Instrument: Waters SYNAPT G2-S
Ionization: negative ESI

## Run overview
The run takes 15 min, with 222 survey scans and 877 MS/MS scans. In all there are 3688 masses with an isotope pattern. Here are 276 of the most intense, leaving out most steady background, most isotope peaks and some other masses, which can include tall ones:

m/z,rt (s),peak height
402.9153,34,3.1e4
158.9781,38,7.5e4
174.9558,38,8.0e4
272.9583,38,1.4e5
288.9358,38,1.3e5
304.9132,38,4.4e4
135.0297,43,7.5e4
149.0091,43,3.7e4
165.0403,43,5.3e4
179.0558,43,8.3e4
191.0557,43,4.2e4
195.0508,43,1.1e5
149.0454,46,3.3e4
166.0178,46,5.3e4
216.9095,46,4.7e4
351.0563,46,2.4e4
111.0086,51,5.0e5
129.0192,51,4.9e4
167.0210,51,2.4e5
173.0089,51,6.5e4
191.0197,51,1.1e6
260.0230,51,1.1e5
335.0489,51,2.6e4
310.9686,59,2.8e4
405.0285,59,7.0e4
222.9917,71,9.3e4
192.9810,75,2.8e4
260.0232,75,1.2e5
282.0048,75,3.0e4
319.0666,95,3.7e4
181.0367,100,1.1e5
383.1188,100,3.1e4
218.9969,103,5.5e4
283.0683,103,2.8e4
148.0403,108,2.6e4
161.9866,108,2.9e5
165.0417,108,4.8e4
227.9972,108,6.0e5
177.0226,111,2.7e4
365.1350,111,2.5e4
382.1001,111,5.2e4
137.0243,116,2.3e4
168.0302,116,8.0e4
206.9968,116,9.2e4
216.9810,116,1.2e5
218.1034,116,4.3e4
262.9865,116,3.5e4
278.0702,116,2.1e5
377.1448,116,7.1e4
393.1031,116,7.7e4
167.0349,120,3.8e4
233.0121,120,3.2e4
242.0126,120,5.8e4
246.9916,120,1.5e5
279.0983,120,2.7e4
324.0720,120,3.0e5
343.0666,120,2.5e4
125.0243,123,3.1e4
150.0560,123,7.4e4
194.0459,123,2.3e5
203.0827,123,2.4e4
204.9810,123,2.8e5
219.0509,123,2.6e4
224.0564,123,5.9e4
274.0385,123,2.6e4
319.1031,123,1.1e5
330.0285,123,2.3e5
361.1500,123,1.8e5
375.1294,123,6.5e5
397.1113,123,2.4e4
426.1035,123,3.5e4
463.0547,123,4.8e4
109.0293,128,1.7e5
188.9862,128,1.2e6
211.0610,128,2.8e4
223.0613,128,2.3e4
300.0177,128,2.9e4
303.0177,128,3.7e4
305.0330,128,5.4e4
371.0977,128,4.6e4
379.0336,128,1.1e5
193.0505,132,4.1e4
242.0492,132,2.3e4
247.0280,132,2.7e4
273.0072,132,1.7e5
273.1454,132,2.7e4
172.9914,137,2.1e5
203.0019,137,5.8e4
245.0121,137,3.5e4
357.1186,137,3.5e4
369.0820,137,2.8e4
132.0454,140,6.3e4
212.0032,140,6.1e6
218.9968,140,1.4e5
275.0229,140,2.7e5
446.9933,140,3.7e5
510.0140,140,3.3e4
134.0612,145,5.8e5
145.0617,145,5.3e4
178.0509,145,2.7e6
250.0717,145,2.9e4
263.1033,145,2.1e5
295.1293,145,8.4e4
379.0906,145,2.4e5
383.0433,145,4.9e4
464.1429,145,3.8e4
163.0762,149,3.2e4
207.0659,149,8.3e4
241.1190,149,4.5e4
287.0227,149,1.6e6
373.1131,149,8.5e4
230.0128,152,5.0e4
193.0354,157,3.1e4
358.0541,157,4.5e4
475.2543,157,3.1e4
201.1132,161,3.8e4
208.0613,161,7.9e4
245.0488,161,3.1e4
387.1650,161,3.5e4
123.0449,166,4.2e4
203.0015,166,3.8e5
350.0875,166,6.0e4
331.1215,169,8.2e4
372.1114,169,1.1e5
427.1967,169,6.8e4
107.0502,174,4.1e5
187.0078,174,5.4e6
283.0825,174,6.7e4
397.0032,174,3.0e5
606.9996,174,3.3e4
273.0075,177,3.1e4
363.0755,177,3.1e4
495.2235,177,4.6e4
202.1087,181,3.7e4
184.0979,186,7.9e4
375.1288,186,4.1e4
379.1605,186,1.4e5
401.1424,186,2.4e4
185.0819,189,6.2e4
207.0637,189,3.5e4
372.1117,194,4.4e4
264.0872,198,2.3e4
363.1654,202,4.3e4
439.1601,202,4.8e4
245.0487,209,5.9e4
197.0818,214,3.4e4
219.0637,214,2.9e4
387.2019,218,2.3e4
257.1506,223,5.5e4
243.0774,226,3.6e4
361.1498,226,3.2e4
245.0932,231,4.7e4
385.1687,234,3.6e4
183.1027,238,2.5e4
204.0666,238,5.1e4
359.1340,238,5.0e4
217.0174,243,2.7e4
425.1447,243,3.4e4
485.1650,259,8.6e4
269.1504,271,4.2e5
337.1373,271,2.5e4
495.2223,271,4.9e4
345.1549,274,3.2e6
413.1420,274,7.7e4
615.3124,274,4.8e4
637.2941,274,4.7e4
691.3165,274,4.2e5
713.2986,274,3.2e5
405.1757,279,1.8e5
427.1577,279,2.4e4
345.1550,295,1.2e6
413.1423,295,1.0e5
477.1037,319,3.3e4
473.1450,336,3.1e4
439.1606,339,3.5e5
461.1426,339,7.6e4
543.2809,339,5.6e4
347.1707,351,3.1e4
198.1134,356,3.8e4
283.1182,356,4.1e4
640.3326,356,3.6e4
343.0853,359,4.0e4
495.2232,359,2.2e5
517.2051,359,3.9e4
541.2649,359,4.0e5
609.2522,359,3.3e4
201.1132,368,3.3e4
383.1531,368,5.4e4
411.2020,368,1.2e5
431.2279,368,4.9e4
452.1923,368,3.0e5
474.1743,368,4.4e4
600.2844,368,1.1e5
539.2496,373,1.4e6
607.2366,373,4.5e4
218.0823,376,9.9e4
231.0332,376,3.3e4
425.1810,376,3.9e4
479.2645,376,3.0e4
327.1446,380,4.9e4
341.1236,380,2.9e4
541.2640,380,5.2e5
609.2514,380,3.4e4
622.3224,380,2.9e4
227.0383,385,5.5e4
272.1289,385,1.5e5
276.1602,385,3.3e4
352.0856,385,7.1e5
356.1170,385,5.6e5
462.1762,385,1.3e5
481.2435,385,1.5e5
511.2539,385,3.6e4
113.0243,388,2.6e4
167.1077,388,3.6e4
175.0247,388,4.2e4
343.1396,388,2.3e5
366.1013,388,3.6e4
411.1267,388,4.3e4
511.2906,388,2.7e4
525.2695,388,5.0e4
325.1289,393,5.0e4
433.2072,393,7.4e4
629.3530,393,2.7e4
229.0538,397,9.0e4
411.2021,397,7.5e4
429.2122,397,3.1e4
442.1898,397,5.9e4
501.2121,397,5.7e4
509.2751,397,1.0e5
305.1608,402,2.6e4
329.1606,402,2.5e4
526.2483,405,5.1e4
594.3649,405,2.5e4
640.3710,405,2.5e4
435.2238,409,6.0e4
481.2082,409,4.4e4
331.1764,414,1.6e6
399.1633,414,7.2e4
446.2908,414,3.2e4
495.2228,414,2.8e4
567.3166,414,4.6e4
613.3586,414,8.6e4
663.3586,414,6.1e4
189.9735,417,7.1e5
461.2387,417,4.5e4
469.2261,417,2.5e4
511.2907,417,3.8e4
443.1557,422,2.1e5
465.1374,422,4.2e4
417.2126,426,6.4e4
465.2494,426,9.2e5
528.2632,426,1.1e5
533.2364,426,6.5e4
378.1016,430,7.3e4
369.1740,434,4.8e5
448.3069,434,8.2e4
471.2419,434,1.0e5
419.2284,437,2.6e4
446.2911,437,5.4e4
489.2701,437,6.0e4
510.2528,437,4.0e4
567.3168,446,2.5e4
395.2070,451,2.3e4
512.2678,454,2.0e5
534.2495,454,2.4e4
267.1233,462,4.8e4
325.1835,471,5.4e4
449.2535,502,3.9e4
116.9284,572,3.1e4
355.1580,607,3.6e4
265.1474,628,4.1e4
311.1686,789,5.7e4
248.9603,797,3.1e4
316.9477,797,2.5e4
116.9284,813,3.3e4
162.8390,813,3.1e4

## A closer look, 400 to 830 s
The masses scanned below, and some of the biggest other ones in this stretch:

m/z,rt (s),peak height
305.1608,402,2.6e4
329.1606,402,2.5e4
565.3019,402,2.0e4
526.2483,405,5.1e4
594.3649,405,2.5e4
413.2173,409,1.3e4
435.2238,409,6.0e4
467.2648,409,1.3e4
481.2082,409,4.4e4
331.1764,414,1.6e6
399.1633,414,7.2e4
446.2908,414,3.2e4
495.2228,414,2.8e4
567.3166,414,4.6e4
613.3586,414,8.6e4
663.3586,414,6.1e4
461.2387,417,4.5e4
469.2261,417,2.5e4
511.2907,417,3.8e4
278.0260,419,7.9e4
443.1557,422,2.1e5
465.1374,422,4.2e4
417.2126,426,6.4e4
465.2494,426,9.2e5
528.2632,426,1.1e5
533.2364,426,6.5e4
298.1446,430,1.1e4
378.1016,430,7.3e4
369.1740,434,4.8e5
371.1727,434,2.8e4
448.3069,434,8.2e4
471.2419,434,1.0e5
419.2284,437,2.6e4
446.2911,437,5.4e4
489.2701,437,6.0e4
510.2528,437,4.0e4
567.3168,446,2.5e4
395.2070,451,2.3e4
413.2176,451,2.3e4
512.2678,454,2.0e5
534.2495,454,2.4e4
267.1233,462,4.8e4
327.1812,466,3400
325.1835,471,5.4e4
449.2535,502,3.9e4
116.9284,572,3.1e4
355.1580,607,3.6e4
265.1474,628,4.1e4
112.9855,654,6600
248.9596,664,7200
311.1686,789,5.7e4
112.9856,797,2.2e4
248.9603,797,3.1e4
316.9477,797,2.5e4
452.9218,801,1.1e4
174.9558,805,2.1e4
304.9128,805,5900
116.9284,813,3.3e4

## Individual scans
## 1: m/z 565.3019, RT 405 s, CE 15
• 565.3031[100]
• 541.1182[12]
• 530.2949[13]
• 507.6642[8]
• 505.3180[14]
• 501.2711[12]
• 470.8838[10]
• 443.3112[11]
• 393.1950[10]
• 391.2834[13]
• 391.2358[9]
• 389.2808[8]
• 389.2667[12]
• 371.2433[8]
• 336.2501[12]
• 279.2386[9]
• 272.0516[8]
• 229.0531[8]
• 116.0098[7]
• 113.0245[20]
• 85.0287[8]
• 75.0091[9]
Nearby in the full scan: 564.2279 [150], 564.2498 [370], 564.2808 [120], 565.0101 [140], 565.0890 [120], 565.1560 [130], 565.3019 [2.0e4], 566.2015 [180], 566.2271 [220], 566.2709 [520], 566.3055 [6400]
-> Ion formula probably C30H45O10-.

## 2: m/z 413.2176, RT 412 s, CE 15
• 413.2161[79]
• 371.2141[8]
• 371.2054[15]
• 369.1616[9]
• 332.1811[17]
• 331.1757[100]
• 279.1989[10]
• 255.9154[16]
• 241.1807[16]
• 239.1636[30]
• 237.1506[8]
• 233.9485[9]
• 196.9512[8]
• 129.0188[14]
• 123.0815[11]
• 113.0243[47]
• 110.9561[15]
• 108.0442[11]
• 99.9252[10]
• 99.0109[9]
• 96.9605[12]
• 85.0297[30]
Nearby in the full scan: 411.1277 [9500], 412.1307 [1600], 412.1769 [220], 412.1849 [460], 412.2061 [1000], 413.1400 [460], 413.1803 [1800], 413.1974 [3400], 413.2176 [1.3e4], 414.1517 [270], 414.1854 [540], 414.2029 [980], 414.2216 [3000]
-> Ion formula probably C21H33O8-. This scan alone may not settle the call. Confidence 0.78.
Fragment ions:
- 85.0297 C4H5O2-
- 113.0243 C5H5O3-
- 123.0815 C8H11O-
- 129.0188 C5H5O4-
- 237.1506 C14H21O3- loss of C7H12O5
- 239.1636 C14H23O3- loss of C7H10O5
- 241.1807 C14H25O3- loss of C7H8O5
- 279.1989 C17H27O3- loss of C4H6O5
- 331.1757 C16H27O7- loss of C5H6O
- 371.2054 C19H31O7- loss of C2H2O
- 413.2161 precursor

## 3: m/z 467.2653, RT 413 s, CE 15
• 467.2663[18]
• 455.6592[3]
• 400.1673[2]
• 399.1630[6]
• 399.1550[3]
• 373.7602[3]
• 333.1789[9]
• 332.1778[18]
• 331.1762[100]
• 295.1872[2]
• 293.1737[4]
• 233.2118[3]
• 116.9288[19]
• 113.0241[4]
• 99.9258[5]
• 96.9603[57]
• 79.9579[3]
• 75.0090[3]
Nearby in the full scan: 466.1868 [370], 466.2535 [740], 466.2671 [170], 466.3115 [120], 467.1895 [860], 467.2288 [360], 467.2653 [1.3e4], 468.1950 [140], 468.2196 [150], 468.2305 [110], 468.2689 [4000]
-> Ion formula probably C25H39O8-. This ion alone may not settle the call. Confidence 0.69.
Fragment ions:
- 113.0241 C5H5O3-
- 293.1737 C17H25O4- loss of C8H14O4
- 331.1762 C16H27O7- loss of C9H12O
- 467.2663 precursor

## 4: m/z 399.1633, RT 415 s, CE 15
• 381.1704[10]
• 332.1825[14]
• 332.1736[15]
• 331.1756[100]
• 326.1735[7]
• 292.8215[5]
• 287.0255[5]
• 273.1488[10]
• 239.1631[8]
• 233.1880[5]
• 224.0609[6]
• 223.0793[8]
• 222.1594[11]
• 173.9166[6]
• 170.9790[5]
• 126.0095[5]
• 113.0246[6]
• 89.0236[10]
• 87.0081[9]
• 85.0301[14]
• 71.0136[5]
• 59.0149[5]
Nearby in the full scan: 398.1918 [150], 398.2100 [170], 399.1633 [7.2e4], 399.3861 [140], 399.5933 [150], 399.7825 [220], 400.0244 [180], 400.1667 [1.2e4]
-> Ion C17H28NaO9-, likely [M-H+HCOONa]- of C16H28O7; structure open. This ion alone may not settle the call. Confidence 0.79.
Fragment ions:
- 59.0149 C2H3O2-
- 71.0136 C3H3O2-
- 85.0301 C4H5O2-
- 87.0081 C3H3O3-
- 89.0236 C3H5O3-
- 113.0246 C5H5O3-
- 233.1880 C14H26NaO- loss of C3H2O8
- 239.1631 C12H24NaO3- loss of C5H4O6
- 273.1488 C15H22NaO3- loss of C2H6O6

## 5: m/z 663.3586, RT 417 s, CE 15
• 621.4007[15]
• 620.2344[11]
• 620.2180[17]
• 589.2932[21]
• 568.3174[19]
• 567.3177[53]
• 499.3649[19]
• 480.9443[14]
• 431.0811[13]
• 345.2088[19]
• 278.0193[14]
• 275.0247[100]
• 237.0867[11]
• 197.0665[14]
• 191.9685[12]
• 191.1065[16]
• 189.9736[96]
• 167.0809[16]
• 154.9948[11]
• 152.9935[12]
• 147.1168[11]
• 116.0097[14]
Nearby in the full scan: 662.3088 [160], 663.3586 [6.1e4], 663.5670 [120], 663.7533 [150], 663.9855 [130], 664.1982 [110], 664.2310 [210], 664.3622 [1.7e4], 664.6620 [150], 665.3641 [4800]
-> The ion is C32H55O14-. This ion alone may not settle the call.

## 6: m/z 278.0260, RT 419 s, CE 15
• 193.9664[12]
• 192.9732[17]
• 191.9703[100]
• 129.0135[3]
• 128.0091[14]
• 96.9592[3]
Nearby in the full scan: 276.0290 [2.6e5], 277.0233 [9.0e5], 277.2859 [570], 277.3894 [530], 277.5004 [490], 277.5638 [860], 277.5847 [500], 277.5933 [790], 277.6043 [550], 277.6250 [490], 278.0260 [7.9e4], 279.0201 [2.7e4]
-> Likely inorganic or metal-containing ion. Confidence 0.80.

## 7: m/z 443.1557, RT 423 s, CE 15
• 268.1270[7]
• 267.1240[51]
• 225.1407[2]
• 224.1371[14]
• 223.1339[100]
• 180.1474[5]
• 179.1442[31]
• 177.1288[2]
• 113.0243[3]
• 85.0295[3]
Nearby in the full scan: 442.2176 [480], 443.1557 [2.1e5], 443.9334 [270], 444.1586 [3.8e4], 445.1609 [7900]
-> Ion formula probably C20H27O11-. Confidence 0.59.
Chance of each structure for C20H28O11 [M-H]-:
- CC12CCC(C(=O)OC3OC(C(=O)O)C(O)C(O)C3O)C(CCC(=O)O)C1CCC2=O 38%
- not listed 62%
Fragment ions:
- 179.1442 C12H19O-
- 223.1339 C13H19O3-
- 267.1240 C14H19O5- loss of C6H8O6

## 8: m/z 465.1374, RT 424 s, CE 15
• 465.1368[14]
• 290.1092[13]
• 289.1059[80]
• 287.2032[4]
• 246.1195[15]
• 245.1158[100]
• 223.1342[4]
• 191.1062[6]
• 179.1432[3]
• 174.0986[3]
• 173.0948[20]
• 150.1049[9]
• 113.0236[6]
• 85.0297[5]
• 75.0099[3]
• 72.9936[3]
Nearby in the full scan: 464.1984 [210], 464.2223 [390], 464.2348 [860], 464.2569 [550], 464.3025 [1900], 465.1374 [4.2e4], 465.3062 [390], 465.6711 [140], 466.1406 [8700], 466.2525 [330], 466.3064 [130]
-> Ion formula probably C20H26NaO11-. This ion alone may not settle the call. Confidence 0.76.
Fragment ions:
- 85.0297 C4H5O2-
- 113.0236 C5H5O3-
- 173.0948 C10H14NaO-
- 191.1062 C10H16NaO2-
- 245.1158 C13H18NaO3-
- 289.1059 C14H18NaO5- loss of C6H8O6
- 465.1368 precursor

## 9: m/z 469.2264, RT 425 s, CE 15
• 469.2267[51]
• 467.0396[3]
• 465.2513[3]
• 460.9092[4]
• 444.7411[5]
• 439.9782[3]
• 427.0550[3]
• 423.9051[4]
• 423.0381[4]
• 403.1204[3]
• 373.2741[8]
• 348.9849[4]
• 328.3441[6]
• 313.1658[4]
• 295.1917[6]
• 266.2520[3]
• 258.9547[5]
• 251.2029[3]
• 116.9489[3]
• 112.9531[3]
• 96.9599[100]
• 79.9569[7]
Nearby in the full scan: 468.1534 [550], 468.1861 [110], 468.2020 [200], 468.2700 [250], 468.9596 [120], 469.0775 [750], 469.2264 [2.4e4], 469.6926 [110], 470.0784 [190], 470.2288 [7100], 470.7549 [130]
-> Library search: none. Formula candidates: C24H37O7S-, score 0.18.

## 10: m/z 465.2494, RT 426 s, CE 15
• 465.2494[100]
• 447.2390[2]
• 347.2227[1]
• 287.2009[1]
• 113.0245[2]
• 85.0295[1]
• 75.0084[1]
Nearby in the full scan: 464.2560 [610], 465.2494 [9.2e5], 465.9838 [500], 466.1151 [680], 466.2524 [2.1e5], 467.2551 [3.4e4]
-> Tentatively Androsterone glucuronide, CC12CCC3C(CCC4CC(OC5OC(C(=O)O)C(O)C(O)C5O)CCC43C)C1CCC2=O or a related isomer (C25H38O8, [M-H]-). Confidence 0.63. Class: Steroids and steroid derivatives.
Fragment ions:
- 75.0084 C2H3O3-
- 85.0295 C4H5O2-
- 113.0245 C5H5O3-
- 287.2009 C19H27O2- loss of C6H10O6
- 347.2227 C21H31O4- loss of C4H6O4
- 447.2390 C25H35O7- loss of H2O
- 465.2494 precursor

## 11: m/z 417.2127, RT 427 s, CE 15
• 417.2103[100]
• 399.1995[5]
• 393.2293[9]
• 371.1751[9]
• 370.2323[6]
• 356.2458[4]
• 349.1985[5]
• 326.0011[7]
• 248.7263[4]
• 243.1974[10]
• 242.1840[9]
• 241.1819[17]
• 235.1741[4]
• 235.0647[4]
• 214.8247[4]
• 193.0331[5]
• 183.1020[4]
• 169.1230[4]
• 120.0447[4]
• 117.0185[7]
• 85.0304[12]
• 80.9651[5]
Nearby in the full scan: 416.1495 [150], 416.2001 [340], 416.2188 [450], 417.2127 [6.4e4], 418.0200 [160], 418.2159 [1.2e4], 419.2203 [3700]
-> Ion formula probably C20H33O9-.

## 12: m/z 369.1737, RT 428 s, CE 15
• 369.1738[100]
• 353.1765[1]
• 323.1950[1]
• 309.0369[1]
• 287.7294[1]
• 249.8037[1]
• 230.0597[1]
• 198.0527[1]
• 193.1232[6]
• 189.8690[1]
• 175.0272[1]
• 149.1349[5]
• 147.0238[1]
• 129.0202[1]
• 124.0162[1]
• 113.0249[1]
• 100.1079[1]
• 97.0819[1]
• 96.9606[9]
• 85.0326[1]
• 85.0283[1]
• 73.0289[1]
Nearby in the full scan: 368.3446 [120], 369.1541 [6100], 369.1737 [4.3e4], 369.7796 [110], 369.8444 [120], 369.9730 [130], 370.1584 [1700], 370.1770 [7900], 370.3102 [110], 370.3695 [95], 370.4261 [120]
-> Ion C19H29O5S-, likely [M-H]- of C19H30O5S; structure open. Confidence 0.87. Class: Steroids and steroid derivatives. This scan alone may not settle the call.
Fragment ions:
- 73.0289 C3H5O2-
- 85.0283 C4H5O2-
- 96.9606 HO4S-
- 113.0249 C5H5O3-
- 129.0202 C5H5O4-
- 149.1349 C11H17-
- 193.1232 C12H17O2- loss of C7H12O3S
- 369.1738 precursor

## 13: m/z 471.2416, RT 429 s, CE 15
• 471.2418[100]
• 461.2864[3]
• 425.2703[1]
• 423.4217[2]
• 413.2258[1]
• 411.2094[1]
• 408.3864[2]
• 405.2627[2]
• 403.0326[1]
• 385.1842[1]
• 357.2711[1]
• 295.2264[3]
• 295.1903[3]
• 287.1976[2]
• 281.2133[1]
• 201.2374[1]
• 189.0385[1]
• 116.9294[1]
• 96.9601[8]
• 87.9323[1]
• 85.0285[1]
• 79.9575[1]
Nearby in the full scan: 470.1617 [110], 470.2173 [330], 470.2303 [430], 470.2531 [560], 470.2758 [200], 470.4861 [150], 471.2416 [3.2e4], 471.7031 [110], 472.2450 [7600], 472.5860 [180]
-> Ion C24H39O7S-, likely [M-H]- of C24H40O7S; structure open. Confidence 0.92. Class: Steroids and steroid derivatives. This scan alone may not settle the call.
Chance of each structure for C24H40O7S [M-H]-:
- Ursodeoxycholic acid 3-sulfate, CC(CCC(=O)O)C1CCC2C3C(O)CC4CC(OS(=O)(=O)O)CCC4(C)C3CCC12C 4%
- 3-Ketopetromyzonol sulfate, CC(CCCOS(=O)(=O)O)C1CCC2C3C(O)CC4CC(=O)CCC4(C)C3CC(O)C12C 4%
- deoxycholic acid 12-sulfate, CC(CCC(=O)O)C1CCC2C3CCC4CC(O)CCC4(C)C3CC(OS(=O)(=O)O)C12C 4%
- Chenodeoxycholic acid sulfate, CC(CCC(=O)O)C1CCC2C3C(OS(=O)(=O)O)CC4CC(O)CCC4(C)C3CCC12C 3%
- not listed 85%
Fragment ions:
- 85.0285 C4H5O2-
- 96.9601 HO4S-
- 189.0385 C11H9OS-
- 281.2133 C17H29O3- loss of C7H10O4S
- 295.1903 C17H27O4- loss of C7H12O3S
- 295.2264 C18H31O3- loss of C6H8O4S
- 385.1842 C23H29O3S-
- 405.2627 C24H37O5- loss of H2O2S
- 471.2418 precursor

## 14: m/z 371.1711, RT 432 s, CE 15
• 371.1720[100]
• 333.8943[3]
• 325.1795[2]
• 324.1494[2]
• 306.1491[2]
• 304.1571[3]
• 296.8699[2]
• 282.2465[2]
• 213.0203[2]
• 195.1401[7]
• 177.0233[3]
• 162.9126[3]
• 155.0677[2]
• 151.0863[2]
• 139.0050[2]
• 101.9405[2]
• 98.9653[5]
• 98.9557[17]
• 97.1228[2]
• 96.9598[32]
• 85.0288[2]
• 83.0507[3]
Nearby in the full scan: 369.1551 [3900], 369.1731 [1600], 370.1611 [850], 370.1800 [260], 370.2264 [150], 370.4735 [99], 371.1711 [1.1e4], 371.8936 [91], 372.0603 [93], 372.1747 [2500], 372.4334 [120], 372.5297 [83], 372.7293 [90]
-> Tentatively epiandrosterone sulfate, CC12CCC3C(CCC4CC(OS(=O)(=O)O)CCC43C)C1CCC2=O (C19H30O5S, [M-H]-). Confidence 0.66. Class: Steroids and steroid derivatives. The selected precursor is its M+2 isotope peak.

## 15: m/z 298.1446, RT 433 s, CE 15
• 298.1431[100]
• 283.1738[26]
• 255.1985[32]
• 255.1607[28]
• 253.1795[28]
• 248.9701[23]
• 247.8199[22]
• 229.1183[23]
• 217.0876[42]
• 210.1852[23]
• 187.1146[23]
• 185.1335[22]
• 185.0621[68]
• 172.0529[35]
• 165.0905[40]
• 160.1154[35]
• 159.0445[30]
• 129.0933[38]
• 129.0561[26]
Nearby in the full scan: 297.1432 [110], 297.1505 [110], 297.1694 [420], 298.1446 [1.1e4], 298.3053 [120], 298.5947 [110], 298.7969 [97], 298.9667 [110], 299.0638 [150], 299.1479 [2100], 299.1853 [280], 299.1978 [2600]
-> Ion formula probably C18H20NO3-. Confidence 0.89.
Chance of each structure for C18H21NO3 [M-H]-:
- Codeine, COc1ccc2c3c1OC1C(O)C=CC4C(C2)N(C)CCC341 11%
- Pseudocodeine, COc1ccc2c3c1OC1C=CC(O)C4C(C2)N(C)CCC314 3%
- not listed 86%
Fragment ions:
- 129.0561 C6H9O3- loss of C12H11N
- 129.0933 C7H13O2- loss of C11H7NO
- 159.0445 C10H7O2- loss of C8H13NO
- 185.0621 C12H9O2- loss of C6H11NO
- 185.1335 C14H17- loss of C4H3NO3
- 187.1146 C13H15O- loss of C5H5NO2
- 217.0876 C13H13O3- loss of C5H7N
- 298.1431 precursor

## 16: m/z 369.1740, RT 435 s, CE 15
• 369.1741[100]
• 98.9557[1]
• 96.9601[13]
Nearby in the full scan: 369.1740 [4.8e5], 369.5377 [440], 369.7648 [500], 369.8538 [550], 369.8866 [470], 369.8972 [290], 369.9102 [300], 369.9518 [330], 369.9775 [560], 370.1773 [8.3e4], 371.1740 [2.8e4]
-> Likely epiandrosterone sulfate, CC12CCC3C(CCC4CC(OS(=O)(=O)O)CCC43C)C1CCC2=O (C19H30O5S, [M-H]-). Confidence 0.78. Class: Steroids and steroid derivatives.
Chance of each structure for C19H30O5S [M-H]-:
- epiandrosterone sulfate, CC12CCC3C(CCC4CC(OS(=O)(=O)O)CCC43C)C1CCC2=O 78%
- 4-androsten-3beta,17beta-diol 17-sulfate, CC12CCC(O)C=C1CCC1C2CCC2(C)C(OS(=O)(=O)O)CCC12 5%
- not listed 17%
Fragment ions:
- 96.9601 HO4S- hydrogen sulfate
- 369.1741 precursor

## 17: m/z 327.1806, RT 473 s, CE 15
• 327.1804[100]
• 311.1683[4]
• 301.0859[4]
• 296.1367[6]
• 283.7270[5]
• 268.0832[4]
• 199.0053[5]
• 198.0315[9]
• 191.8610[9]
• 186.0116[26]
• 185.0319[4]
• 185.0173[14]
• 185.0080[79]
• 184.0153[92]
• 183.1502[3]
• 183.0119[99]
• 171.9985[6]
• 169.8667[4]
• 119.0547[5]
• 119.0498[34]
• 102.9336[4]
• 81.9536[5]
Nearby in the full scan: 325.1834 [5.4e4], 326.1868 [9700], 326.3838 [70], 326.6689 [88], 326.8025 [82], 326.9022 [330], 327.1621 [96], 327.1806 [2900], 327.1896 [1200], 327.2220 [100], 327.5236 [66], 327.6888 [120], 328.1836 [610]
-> Ion formula probably C18H29O3S-. The selected precursor is its M+2 isotope peak. The spectrum may be mixed.

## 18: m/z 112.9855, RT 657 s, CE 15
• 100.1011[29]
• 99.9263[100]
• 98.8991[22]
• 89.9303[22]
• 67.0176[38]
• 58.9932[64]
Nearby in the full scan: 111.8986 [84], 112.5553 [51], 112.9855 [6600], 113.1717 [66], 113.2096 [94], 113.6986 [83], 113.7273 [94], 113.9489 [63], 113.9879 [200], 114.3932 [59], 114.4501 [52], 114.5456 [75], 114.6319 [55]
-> Ion formula probably C2F3O2-. Much of the strong signal is not assigned to this ion.

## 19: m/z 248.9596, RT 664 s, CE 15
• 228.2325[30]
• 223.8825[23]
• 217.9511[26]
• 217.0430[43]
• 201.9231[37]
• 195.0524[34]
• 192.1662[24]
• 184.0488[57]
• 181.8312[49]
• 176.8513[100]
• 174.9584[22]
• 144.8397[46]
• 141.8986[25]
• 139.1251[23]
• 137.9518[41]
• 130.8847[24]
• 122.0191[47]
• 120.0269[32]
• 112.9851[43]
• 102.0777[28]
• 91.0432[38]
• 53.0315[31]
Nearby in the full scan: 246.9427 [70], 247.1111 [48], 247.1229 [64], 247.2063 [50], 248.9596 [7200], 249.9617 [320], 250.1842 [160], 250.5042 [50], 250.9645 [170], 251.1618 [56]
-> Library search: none. Formula: undetermined. Precursor loses C2H2O3 to 174.9584.

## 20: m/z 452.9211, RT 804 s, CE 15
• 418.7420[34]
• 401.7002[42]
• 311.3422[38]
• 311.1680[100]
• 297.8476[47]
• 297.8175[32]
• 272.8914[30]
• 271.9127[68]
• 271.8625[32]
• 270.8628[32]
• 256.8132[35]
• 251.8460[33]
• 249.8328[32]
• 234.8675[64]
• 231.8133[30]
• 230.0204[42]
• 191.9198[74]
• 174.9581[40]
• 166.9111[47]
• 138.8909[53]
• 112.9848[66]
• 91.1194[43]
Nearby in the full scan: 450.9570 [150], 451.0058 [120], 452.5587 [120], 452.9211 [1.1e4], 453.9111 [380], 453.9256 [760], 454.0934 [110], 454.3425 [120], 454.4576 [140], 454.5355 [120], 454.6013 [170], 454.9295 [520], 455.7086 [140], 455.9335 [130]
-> Likely inorganic or metal-containing ion. This scan alone may not settle the call. Confidence 0.78.

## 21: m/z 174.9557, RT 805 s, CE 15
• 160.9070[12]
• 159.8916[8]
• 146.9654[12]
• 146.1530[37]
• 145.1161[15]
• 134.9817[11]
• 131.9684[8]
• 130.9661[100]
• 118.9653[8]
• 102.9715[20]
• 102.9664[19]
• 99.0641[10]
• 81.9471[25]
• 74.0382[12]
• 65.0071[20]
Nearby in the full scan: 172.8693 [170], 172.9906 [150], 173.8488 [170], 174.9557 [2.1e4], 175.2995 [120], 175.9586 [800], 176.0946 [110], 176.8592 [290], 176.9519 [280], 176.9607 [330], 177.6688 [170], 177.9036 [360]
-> Likely inorganic or metal-containing ion. This scan alone may not settle the call. Confidence 0.78.

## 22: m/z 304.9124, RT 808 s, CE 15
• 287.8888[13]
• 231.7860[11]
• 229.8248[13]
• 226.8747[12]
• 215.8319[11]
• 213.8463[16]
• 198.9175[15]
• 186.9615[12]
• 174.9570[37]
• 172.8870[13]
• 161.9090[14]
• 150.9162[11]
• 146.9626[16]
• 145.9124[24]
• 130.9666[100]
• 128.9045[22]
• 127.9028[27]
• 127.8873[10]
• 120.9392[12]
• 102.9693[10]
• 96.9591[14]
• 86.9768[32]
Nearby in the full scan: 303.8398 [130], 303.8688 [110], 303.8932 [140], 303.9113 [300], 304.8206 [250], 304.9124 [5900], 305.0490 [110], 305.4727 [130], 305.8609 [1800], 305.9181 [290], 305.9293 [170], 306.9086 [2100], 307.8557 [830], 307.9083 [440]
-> Likely inorganic or metal-containing ion. This scan alone may not settle the call. Confidence 0.78.

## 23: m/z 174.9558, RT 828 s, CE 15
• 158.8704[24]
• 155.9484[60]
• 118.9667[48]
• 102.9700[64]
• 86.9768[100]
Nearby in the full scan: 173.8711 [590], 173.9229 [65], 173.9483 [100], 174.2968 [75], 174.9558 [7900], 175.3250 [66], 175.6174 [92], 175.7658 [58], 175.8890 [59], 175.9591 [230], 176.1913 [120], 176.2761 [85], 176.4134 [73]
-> Likely inorganic or metal-containing ion. This scan alone may not settle the call. Confidence 0.78.

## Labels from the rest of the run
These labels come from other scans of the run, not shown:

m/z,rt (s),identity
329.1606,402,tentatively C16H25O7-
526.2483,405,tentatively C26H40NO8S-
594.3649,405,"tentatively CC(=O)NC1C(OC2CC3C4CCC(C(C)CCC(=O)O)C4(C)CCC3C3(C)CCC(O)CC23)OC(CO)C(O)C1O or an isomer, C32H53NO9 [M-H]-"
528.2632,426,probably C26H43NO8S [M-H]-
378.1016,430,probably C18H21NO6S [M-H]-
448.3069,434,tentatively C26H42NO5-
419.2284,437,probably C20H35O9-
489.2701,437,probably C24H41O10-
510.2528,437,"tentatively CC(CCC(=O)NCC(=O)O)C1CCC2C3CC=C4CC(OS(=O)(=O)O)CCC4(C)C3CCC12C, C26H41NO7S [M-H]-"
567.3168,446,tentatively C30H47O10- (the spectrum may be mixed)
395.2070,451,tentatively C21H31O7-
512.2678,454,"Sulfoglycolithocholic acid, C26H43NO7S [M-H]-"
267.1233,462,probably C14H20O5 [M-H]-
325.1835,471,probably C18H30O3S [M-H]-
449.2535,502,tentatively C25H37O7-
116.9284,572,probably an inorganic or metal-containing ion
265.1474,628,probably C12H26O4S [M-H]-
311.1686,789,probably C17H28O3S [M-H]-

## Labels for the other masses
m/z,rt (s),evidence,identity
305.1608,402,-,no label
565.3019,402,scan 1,tentatively C30H45O10-
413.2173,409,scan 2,"tentatively C21H33O8-, which with 481.2082 and 495.2228 fits [M-H]- of C21H34O8"
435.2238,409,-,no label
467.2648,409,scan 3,tentatively C25H39O8-
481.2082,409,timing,probably [M-H+HCOONa]- of the molecule that gives 413.2173 (tentatively C21H34O8)
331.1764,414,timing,probably [M-H]- of the molecule that gives 399.1633 (C16H28O7)
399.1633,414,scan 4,probably C16H28O7 [M-H+HCOONa]-
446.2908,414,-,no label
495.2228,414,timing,probably [M-H+CH3COONa]- of the molecule that gives 413.2173 (tentatively C21H34O8)
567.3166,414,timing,probably an in-source fragment of the molecule that gives 663.3586 (C32H55O14-)
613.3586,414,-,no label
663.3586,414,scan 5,probably C32H55O14-
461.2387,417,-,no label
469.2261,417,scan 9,no label
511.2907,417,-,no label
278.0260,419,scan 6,probably an inorganic or metal-containing ion
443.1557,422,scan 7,tentatively C20H27O11-
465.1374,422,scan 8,tentatively C20H26NaO11-
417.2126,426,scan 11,tentatively C20H33O9-
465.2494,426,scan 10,"tentatively Androsterone glucuronide or an isomer, C25H38O8 [M-H]-"
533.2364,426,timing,probably [M-H+HCOONa]- of the molecule that gives 465.2494 (tentatively Androsterone glucuronide or an isomer)
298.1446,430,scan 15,tentatively C18H20NO3-
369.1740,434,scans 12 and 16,"likely epiandrosterone sulfate, C19H30O5S [M-H]-"
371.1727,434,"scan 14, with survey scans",probably an isotope peak of 369.1740
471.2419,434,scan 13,probably C24H40O7S [M-H]-
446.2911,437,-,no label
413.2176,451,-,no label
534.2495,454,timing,probably [M+Na-2H]- of the molecule that gives 512.2678 (Sulfoglycolithocholic acid)
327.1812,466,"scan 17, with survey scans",probably an isotope peak of 325.1835
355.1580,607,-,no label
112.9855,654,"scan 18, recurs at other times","tentatively C2F3O2- (the spectrum may be mixed) (perhaps background, or a peak's tail)"
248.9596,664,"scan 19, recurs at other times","no label (perhaps background, or a peak's tail)"
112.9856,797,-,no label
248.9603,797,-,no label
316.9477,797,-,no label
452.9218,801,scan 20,probably an inorganic or metal-containing ion
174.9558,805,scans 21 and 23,probably an inorganic or metal-containing ion
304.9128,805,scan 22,probably an inorganic or metal-containing ion
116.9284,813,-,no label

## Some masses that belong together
- At 409 s, 3 masses probably come from one molecule, C21H34O8: 413.2173 [M-H]-, 481.2082 [M-H+HCOONa]- and 495.2228 [M-H+CH3COONa]-.
- At 414 s, 2 masses probably come from one molecule, C16H28O7: 399.1633 [M-H+HCOONa]- and 331.1764 [M-H]-.
- At 426 s, 2 masses probably come from one molecule, tentatively Androsterone glucuronide or an isomer (C25H38O8): 465.2494 [M-H]- and 533.2364 [M-H+HCOONa]-.
- At 454 s, 2 masses probably come from one molecule, Sulfoglycolithocholic acid (C26H43NO7S): 512.2678 [M-H]- and 534.2495 [M+Na-2H]-.